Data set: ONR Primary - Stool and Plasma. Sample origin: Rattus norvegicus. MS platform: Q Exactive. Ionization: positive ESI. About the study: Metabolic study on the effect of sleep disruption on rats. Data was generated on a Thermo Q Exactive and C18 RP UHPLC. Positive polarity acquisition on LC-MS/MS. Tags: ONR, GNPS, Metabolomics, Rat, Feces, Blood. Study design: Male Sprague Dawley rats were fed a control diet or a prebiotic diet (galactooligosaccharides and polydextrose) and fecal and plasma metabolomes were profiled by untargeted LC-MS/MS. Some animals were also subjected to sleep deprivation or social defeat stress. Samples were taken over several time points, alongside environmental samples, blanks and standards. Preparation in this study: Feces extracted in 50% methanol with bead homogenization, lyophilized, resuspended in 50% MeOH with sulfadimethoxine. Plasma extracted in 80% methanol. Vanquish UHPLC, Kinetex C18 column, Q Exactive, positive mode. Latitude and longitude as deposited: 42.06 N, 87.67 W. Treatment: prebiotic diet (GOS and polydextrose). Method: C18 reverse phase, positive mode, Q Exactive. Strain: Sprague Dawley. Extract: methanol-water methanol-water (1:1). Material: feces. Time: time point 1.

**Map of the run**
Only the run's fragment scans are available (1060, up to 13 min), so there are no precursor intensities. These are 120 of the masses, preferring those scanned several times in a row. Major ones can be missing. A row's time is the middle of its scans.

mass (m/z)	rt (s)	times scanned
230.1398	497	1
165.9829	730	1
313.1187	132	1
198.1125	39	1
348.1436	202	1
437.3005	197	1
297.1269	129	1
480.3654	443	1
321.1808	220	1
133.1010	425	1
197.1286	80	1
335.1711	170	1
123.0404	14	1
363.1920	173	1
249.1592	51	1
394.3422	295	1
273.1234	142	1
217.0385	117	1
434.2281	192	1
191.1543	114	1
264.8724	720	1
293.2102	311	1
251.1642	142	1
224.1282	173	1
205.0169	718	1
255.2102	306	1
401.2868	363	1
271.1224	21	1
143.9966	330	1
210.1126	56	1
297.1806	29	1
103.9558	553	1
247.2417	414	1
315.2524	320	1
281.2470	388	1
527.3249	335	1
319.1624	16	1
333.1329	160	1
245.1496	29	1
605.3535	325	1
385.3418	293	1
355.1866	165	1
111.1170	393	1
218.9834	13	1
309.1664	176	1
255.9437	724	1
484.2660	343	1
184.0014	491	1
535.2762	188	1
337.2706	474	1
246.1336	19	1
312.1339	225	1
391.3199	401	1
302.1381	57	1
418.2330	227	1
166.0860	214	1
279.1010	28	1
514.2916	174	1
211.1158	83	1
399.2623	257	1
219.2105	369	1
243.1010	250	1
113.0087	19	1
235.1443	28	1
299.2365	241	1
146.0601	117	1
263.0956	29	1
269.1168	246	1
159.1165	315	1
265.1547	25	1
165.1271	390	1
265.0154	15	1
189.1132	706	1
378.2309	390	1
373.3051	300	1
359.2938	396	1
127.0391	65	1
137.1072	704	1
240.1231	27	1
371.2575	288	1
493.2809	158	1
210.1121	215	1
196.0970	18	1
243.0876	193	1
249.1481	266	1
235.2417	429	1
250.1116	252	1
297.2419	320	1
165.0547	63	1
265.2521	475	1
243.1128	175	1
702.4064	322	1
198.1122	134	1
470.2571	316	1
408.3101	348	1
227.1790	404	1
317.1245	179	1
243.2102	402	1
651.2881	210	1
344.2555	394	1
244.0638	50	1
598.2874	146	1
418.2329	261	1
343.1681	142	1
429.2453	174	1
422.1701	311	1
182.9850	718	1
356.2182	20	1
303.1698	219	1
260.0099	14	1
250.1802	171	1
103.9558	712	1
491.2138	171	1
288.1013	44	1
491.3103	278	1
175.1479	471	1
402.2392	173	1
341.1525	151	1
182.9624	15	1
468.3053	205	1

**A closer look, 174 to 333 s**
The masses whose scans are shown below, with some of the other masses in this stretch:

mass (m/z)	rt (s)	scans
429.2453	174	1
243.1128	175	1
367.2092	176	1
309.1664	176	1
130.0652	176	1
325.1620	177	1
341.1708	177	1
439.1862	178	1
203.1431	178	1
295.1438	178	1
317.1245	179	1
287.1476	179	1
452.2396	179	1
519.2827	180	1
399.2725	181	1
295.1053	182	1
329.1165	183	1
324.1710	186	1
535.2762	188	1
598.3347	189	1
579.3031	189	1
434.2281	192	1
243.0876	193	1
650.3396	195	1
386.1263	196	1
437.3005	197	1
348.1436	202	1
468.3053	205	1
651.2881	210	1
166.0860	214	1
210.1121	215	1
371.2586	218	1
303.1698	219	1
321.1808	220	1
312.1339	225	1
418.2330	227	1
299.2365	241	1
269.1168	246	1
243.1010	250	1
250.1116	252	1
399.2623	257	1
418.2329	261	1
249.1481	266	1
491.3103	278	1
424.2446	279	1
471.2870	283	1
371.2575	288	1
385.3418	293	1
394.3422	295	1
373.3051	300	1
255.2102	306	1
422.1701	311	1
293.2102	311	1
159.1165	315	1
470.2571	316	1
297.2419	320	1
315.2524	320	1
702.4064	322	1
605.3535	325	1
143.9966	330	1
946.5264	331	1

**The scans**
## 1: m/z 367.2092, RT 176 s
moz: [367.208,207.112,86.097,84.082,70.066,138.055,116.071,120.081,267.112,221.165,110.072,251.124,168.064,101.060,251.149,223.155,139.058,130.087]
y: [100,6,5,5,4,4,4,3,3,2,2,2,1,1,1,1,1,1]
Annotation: Fragments with one fitting formula: 130.087 C6H12NO2+, 120.081 C8H10N+, 116.071 C5H10NO2+, 110.072 C5H8N3+, 101.060 C5H9O2+, 86.097 C5H12N+, 84.082 C5H10N+, 70.066 C4H8N+. Possible markers: 120.081 (phenylalanine immonium), 110.072 (histidine immonium), 86.097 (leucine or isoleucine immonium).

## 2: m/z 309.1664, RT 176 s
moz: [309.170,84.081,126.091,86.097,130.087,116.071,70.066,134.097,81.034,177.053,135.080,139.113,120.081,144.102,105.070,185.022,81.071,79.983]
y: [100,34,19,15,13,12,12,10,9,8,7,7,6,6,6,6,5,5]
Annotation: Candidate ion formulas, none certain: C13H29N2O2S2+, score 0.13. Fragments with one fitting formula: 139.113 C9H15O+, 130.087 C6H12NO2+, 116.071 C5H10NO2+, 105.070 C8H9+, 86.097 C5H12N+, 84.081 C5H10N+, 81.071 C6H9+, 81.034 C5H5O+, 70.066 C4H8N+. Possible markers: 86.097 (leucine or isoleucine immonium), 84.081 (lysine or pipecolate immonium), 70.066 (proline immonium).

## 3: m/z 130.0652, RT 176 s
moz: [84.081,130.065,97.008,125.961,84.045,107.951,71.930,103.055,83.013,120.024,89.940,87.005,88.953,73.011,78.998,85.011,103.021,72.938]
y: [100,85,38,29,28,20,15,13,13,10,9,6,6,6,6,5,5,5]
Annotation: Ion formula probably C9H8N+. This scan alone may not settle the call. Some main peaks are unassigned, so the spectrum may be mixed.

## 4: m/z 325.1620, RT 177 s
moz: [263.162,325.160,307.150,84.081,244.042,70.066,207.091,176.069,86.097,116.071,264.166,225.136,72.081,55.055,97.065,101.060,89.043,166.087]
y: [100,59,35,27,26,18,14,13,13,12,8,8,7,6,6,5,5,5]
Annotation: Fragments with one fitting formula: 116.071 C5H10NO2+, 101.060 C5H9O2+, 86.097 C5H12N+, 84.081 C5H10N+, 72.081 C4H10N+, 70.066 C4H8N+, 55.055 C4H7+. Possible markers: 84.081 (lysine or pipecolate immonium), 70.066 (proline immonium).

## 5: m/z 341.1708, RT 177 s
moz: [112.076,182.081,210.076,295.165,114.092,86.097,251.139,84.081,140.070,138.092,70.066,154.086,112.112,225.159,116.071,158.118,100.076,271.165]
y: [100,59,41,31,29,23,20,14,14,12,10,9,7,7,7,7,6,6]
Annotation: Ion formula probably C16H25N2O6+. (p = 0.89).
Peaks: 70.066: C4H8N+; 84.081: C5H10N+; 86.097: C5H12N+; 100.076: C5H10NO+; 112.076: C6H10NO+; 112.112: C7H14N+; 114.092: C6H12NO+; 116.071: C5H10NO2+; 138.092: C8H12NO+; 140.070: C7H10NO2+; 154.086: C8H12NO2+; 158.118: C8H16NO2+; 182.081: C9H12NO3+; 210.076: C10H12NO4+; 225.159: C12H21N2O2+; 251.139: C13H19N2O3+ loss of C3H6O3; 271.165: C13H23N2O4+ loss of C3H2O2; 295.165: C15H23N2O4+ loss of CH2O2

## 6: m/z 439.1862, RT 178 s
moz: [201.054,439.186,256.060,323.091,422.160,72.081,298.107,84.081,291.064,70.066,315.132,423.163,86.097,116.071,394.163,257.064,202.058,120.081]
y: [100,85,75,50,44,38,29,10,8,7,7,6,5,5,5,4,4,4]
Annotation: Ion C24H27N2O6+, likely [M+H]+ of C24H26N2O6; structure open. (p = 0.87).
Peaks: 70.066: C4H8N+; 72.081: C4H10N+; 84.081: C5H10N+; 86.097: C5H12N+; 116.071: C5H10NO2+; 201.054: C12H9O3+; 256.060: C14H10NO4+; 298.107: C17H16NO4+; 323.091: C19H15O5+; 422.160: C24H24NO6+ loss of NH3; 439.186: C24H27N2O6+ precursor

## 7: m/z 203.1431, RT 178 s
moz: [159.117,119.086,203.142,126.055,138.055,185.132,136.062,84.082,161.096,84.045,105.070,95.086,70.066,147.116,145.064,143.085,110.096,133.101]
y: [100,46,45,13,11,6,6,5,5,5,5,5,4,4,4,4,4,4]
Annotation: The ion is C14H19O+. This scan alone may not settle the call. (p = 0.97).
Peaks: 95.086: C7H11+; 105.070: C8H9+ loss of C6H10O; 119.086: C9H11+ loss of C5H8O; 143.085: C11H11+ loss of C3H8O; 145.064: C10H9O+ loss of C4H10; 147.116: C11H15+ loss of C3H4O; 159.117: C12H15+ loss of C2H4O; 161.096: C11H13O+ loss of C3H6; 203.142: C14H19O+ precursor

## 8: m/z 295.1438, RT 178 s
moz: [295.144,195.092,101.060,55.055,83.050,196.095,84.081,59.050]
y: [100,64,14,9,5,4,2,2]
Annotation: [M+H]+ of C18H18N2O2; best candidate, uncertain: 5-(2-phenylbenzimidazol-1-yl)pentanoic acid, O=C(O)CCCCn1c(-c2ccccc2)nc2ccccc21. (p = 0.62).
Candidates for C18H18N2O2 [M+H]+, with the chance of each: 5-(2-phenylbenzimidazol-1-yl)pentanoic acid, O=C(O)CCCCn1c(-c2ccccc2)nc2ccccc21 0.62; 5-(acridin-9-ylamino)pentanoic acid, O=C(O)CCCCNc1c2ccccc2nc2ccccc12 0.03; something else 0.35
Peaks: 55.055: C4H7+; 83.050: C5H7O+; 101.060: C5H9O2+; 195.092: C13H11N2+; 295.144: C18H19N2O2+ precursor

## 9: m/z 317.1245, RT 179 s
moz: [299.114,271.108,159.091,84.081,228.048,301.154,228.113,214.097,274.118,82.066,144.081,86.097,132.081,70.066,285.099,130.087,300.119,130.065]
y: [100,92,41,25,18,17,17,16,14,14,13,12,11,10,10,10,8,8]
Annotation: Elutes with scan 8, and together they fit one molecule, C18H18N2O2, as [M+H]+ there and [M+Na]+ here. From this scan alone: Ion C15H17N4O4+, likely [M+H]+ of C15H16N4O4; structure open. (p = 0.85). Class: Pteridines and derivatives. This scan alone may not settle the call.
Peaks: 70.066: C4H8N+; 82.066: C5H8N+; 84.081: C5H10N+; 86.097: C5H12N+; 130.065: C9H8N+; 130.087: C6H12NO2+; 132.081: C9H10N+; 144.081: C10H10N+; 159.091: C10H11N2+; 214.097: C12H12N3O+; 228.113: C13H14N3O+ loss of C2H3NO3; 285.099: C14H13N4O3+ loss of CH4O; 299.114: C15H15N4O3+ loss of H2O

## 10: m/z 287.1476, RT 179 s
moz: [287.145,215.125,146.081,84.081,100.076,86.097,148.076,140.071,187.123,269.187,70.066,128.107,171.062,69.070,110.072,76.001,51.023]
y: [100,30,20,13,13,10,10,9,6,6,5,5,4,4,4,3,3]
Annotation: Fragments with one fitting formula: 140.071 C7H10NO2+, 128.107 C7H14NO+, 100.076 C5H10NO+, 86.097 C5H12N+, 84.081 C5H10N+, 70.066 C4H8N+, 69.070 C5H9+, 51.023 C4H3+. Possible markers: 86.097 (leucine or isoleucine immonium), 84.081 (lysine or pipecolate immonium), 70.066 (proline immonium).

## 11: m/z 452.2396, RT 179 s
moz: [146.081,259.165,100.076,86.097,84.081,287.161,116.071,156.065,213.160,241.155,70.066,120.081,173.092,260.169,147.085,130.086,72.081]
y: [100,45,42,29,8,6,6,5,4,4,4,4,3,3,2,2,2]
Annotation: Ion C22H34N3O7+, likely [M+H]+ of C22H33N3O7; structure open. (p = 0.90). Class: Carboxylic acids and derivatives.
Peaks: 70.066: C4H8N+; 84.081: C5H10N+; 86.097: C5H12N+; 100.076: C5H10NO+; 116.071: C5H10NO2+; 146.081: C6H12NO3+; 156.065: C7H10NO3+; 213.160: C11H21N2O2+; 241.155: C12H21N2O3+; 259.165: C12H23N2O4+; 287.161: C13H23N2O5+

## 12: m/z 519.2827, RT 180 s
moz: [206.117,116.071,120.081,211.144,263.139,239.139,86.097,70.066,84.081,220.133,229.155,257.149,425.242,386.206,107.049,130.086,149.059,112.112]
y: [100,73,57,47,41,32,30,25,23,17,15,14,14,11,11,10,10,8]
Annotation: Ion C26H39N4O7+, likely [M+H]+ of C26H38N4O7; structure open. (p = 0.83). Class: Carboxylic acids and derivatives.
Peaks: 70.066: C4H8N+; 84.081: C5H10N+; 86.097: C5H12N+; 107.049: C7H7O+; 112.112: C7H14N+; 116.071: C5H10NO2+; 120.081: C8H10N+; 130.086: C6H12NO2+; 149.059: C9H9O2+; 206.117: C12H16NO2+; 211.144: C11H19N2O2+; 220.133: C13H18NO2+; 229.155: C11H21N2O3+; 239.139: C12H19N2O3+; 257.149: C12H21N2O4+; 263.139: C14H19N2O3+; 386.206: C21H28N3O4+; 425.242: C25H33N2O4+ loss of CH6N2O3

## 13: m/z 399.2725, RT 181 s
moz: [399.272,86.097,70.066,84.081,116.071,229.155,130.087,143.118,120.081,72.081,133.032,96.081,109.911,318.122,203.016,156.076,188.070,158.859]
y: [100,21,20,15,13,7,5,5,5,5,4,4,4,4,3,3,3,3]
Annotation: Fragments with one fitting formula: 156.076 C6H10N3O2+, 130.087 C6H12NO2+, 120.081 C8H10N+, 116.071 C5H10NO2+, 96.081 C6H10N+, 86.097 C5H12N+, 84.081 C5H10N+, 72.081 C4H10N+, 70.066 C4H8N+. Possible markers: 120.081 (phenylalanine immonium), 86.097 (leucine or isoleucine immonium), 84.081 (lysine or pipecolate immonium).

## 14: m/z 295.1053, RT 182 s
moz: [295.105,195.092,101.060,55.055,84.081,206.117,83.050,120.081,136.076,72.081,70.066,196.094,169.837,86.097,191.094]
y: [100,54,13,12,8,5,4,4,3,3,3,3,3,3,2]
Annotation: Ion C15H16N2NaO3+, likely [M+Na]+ of C15H16N2O3; structure open. Another ion of the same compound would help confirm this. (p = 0.80).
Peaks: 55.055: C4H7+; 70.066: C4H8N+; 72.081: C4H10N+; 83.050: C5H7O+; 84.081: C5H10N+; 86.097: C5H12N+; 101.060: C5H9O2+; 120.081: C8H10N+; 136.076: C8H10NO+; 195.092: C13H11N2+; 295.105: C15H16N2NaO3+ precursor

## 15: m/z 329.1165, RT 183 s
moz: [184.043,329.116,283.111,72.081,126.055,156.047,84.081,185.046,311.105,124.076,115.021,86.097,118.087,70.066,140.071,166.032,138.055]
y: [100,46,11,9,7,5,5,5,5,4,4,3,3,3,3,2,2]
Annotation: Ion formula probably C14H21N2O5S+. (p = 0.62).
Peaks: 72.081: C4H10N+; 84.081: C5H10N+; 115.021: C5H7OS+; 124.076: C7H10NO+; 126.055: C6H8NO2+; 156.047: C7H10NOS+; 184.043: C8H10NO2S+; 283.111: C13H19N2O3S+ loss of CH2O2; 329.116: C14H21N2O5S+ precursor

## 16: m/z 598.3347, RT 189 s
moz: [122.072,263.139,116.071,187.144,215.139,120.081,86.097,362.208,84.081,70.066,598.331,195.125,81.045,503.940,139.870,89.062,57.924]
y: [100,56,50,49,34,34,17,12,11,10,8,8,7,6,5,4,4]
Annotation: Fragments with one fitting formula: 122.072 C6H8N3+, 120.081 C8H10N+, 116.071 C5H10NO2+, 86.097 C5H12N+, 84.081 C5H10N+, 81.045 C4H5N2+, 70.066 C4H8N+. Possible markers: 120.081 (phenylalanine immonium), 86.097 (leucine or isoleucine immonium).

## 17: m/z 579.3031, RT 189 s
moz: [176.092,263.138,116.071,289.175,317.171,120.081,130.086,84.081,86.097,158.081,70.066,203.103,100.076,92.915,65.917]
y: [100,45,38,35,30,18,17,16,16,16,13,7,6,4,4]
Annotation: Fragments with one fitting formula: 120.081 C8H10N+, 116.071 C5H10NO2+, 100.076 C5H10NO+, 86.097 C5H12N+, 84.081 C5H10N+, 70.066 C4H8N+. Possible markers: 120.081 (phenylalanine immonium), 86.097 (leucine or isoleucine immonium), 84.081 (lysine or pipecolate immonium).

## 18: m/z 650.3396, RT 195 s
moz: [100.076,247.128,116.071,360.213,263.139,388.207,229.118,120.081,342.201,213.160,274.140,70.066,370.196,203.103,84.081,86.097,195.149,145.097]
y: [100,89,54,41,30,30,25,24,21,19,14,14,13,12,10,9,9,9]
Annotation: Ion C31H48N5O10+, likely [M+H]+ of C31H47N5O10; structure open. (p = 0.74).
Peaks: 70.066: C4H8N+; 84.081: C5H10N+; 86.097: C5H12N+; 100.076: C5H10NO+; 116.071: C5H10NO2+; 120.081: C8H10N+; 145.097: C6H13N2O2+; 195.149: C11H19N2O+; 203.103: C8H15N2O4+; 213.160: C11H21N2O2+; 229.118: C10H17N2O4+; 247.128: C10H19N2O5+; 263.139: C14H19N2O3+; 274.140: C11H20N3O5+; 342.201: C16H28N3O5+; 360.213: C16H30N3O6+; 370.196: C17H28N3O6+; 388.207: C17H30N3O7+

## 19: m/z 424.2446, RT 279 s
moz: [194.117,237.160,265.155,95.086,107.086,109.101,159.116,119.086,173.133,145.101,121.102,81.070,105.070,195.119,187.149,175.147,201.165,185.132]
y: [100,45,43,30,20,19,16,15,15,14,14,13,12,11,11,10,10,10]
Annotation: Fragments with one fitting formula: 173.133 C13H17+, 145.101 C11H13+, 121.102 C9H13+, 119.086 C9H11+, 109.101 C8H13+, 107.086 C8H11+, 105.070 C8H9+, 95.086 C7H11+, 81.070 C6H9+.

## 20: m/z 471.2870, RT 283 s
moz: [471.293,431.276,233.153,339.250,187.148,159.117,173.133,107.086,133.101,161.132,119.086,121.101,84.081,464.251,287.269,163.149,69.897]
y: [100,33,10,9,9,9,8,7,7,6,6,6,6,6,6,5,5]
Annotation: Fragments with one fitting formula: 173.133 C13H17+, 163.149 C12H19+, 159.117 C12H15+, 133.101 C10H13+, 121.101 C9H13+, 119.086 C9H11+, 107.086 C8H11+, 84.081 C5H10N+. Possible markers: 84.081 (lysine or pipecolate immonium).

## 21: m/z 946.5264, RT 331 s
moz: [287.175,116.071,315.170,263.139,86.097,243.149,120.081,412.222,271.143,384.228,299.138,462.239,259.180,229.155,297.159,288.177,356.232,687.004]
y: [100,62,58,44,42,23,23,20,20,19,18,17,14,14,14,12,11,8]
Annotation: Fragments with one fitting formula: 120.081 C8H10N+, 116.071 C5H10NO2+, 86.097 C5H12N+. Possible markers: 120.081 (phenylalanine immonium), 86.097 (leucine or isoleucine immonium).

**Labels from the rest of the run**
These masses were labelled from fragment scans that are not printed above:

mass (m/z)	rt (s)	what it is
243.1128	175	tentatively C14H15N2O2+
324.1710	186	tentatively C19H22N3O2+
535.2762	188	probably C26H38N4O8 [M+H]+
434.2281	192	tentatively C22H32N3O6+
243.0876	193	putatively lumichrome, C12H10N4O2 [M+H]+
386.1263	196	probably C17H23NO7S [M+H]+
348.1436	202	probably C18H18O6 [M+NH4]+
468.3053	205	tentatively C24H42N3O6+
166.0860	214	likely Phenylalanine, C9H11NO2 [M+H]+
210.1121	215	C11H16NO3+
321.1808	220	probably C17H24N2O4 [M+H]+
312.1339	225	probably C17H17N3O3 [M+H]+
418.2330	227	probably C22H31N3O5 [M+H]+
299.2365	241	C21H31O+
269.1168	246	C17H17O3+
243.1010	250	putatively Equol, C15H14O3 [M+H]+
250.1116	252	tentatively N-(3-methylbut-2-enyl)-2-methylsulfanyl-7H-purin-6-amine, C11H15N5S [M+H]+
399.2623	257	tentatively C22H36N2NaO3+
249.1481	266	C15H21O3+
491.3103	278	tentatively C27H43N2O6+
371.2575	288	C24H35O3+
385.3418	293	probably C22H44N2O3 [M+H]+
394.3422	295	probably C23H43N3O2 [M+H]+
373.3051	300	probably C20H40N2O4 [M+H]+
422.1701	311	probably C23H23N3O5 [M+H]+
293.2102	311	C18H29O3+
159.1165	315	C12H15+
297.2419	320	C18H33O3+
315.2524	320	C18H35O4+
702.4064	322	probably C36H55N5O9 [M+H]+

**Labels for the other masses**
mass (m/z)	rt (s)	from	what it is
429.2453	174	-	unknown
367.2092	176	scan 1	unknown
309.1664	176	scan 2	unknown
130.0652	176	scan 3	tentatively C9H8N+ (the spectrum may be mixed)
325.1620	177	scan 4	unknown
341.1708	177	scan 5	tentatively C16H25N2O6+
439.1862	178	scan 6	probably C24H26N2O6 [M+H]+
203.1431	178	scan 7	probably C14H19O+
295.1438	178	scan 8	tentatively 5-(2-phenylbenzimidazol-1-yl)pentanoic acid, C18H18N2O2 [M+H]+
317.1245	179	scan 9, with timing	probably C15H16N4O4 [M+H]+, though it may just be [M+Na]+ of the molecule that gives 295.1438 (tentatively 5-(2-phenylbenzimidazol-1-yl)pentanoic acid)
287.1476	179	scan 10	unknown
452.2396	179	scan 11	probably C22H33N3O7 [M+H]+
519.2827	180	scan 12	probably C26H38N4O7 [M+H]+
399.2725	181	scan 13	unknown
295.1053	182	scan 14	probably C15H16N2O3 [M+Na]+
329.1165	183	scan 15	tentatively C14H21N2O5S+
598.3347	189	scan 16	unknown
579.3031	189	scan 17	unknown
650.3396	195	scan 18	probably C31H47N5O10 [M+H]+
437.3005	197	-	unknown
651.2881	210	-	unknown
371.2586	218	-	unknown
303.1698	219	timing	probably [M+H-H2O]+ of the molecule that gives 321.1808 (C17H24N2O4)
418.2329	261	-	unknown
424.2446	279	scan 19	unknown
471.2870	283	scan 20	unknown
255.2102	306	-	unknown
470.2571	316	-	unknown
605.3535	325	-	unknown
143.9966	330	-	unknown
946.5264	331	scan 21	unknown

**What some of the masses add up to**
- At 220 s, 2 masses probably come from one molecule, C17H24N2O4: 321.1808 [M+H]+ and 303.1698 [M+H-H2O]+.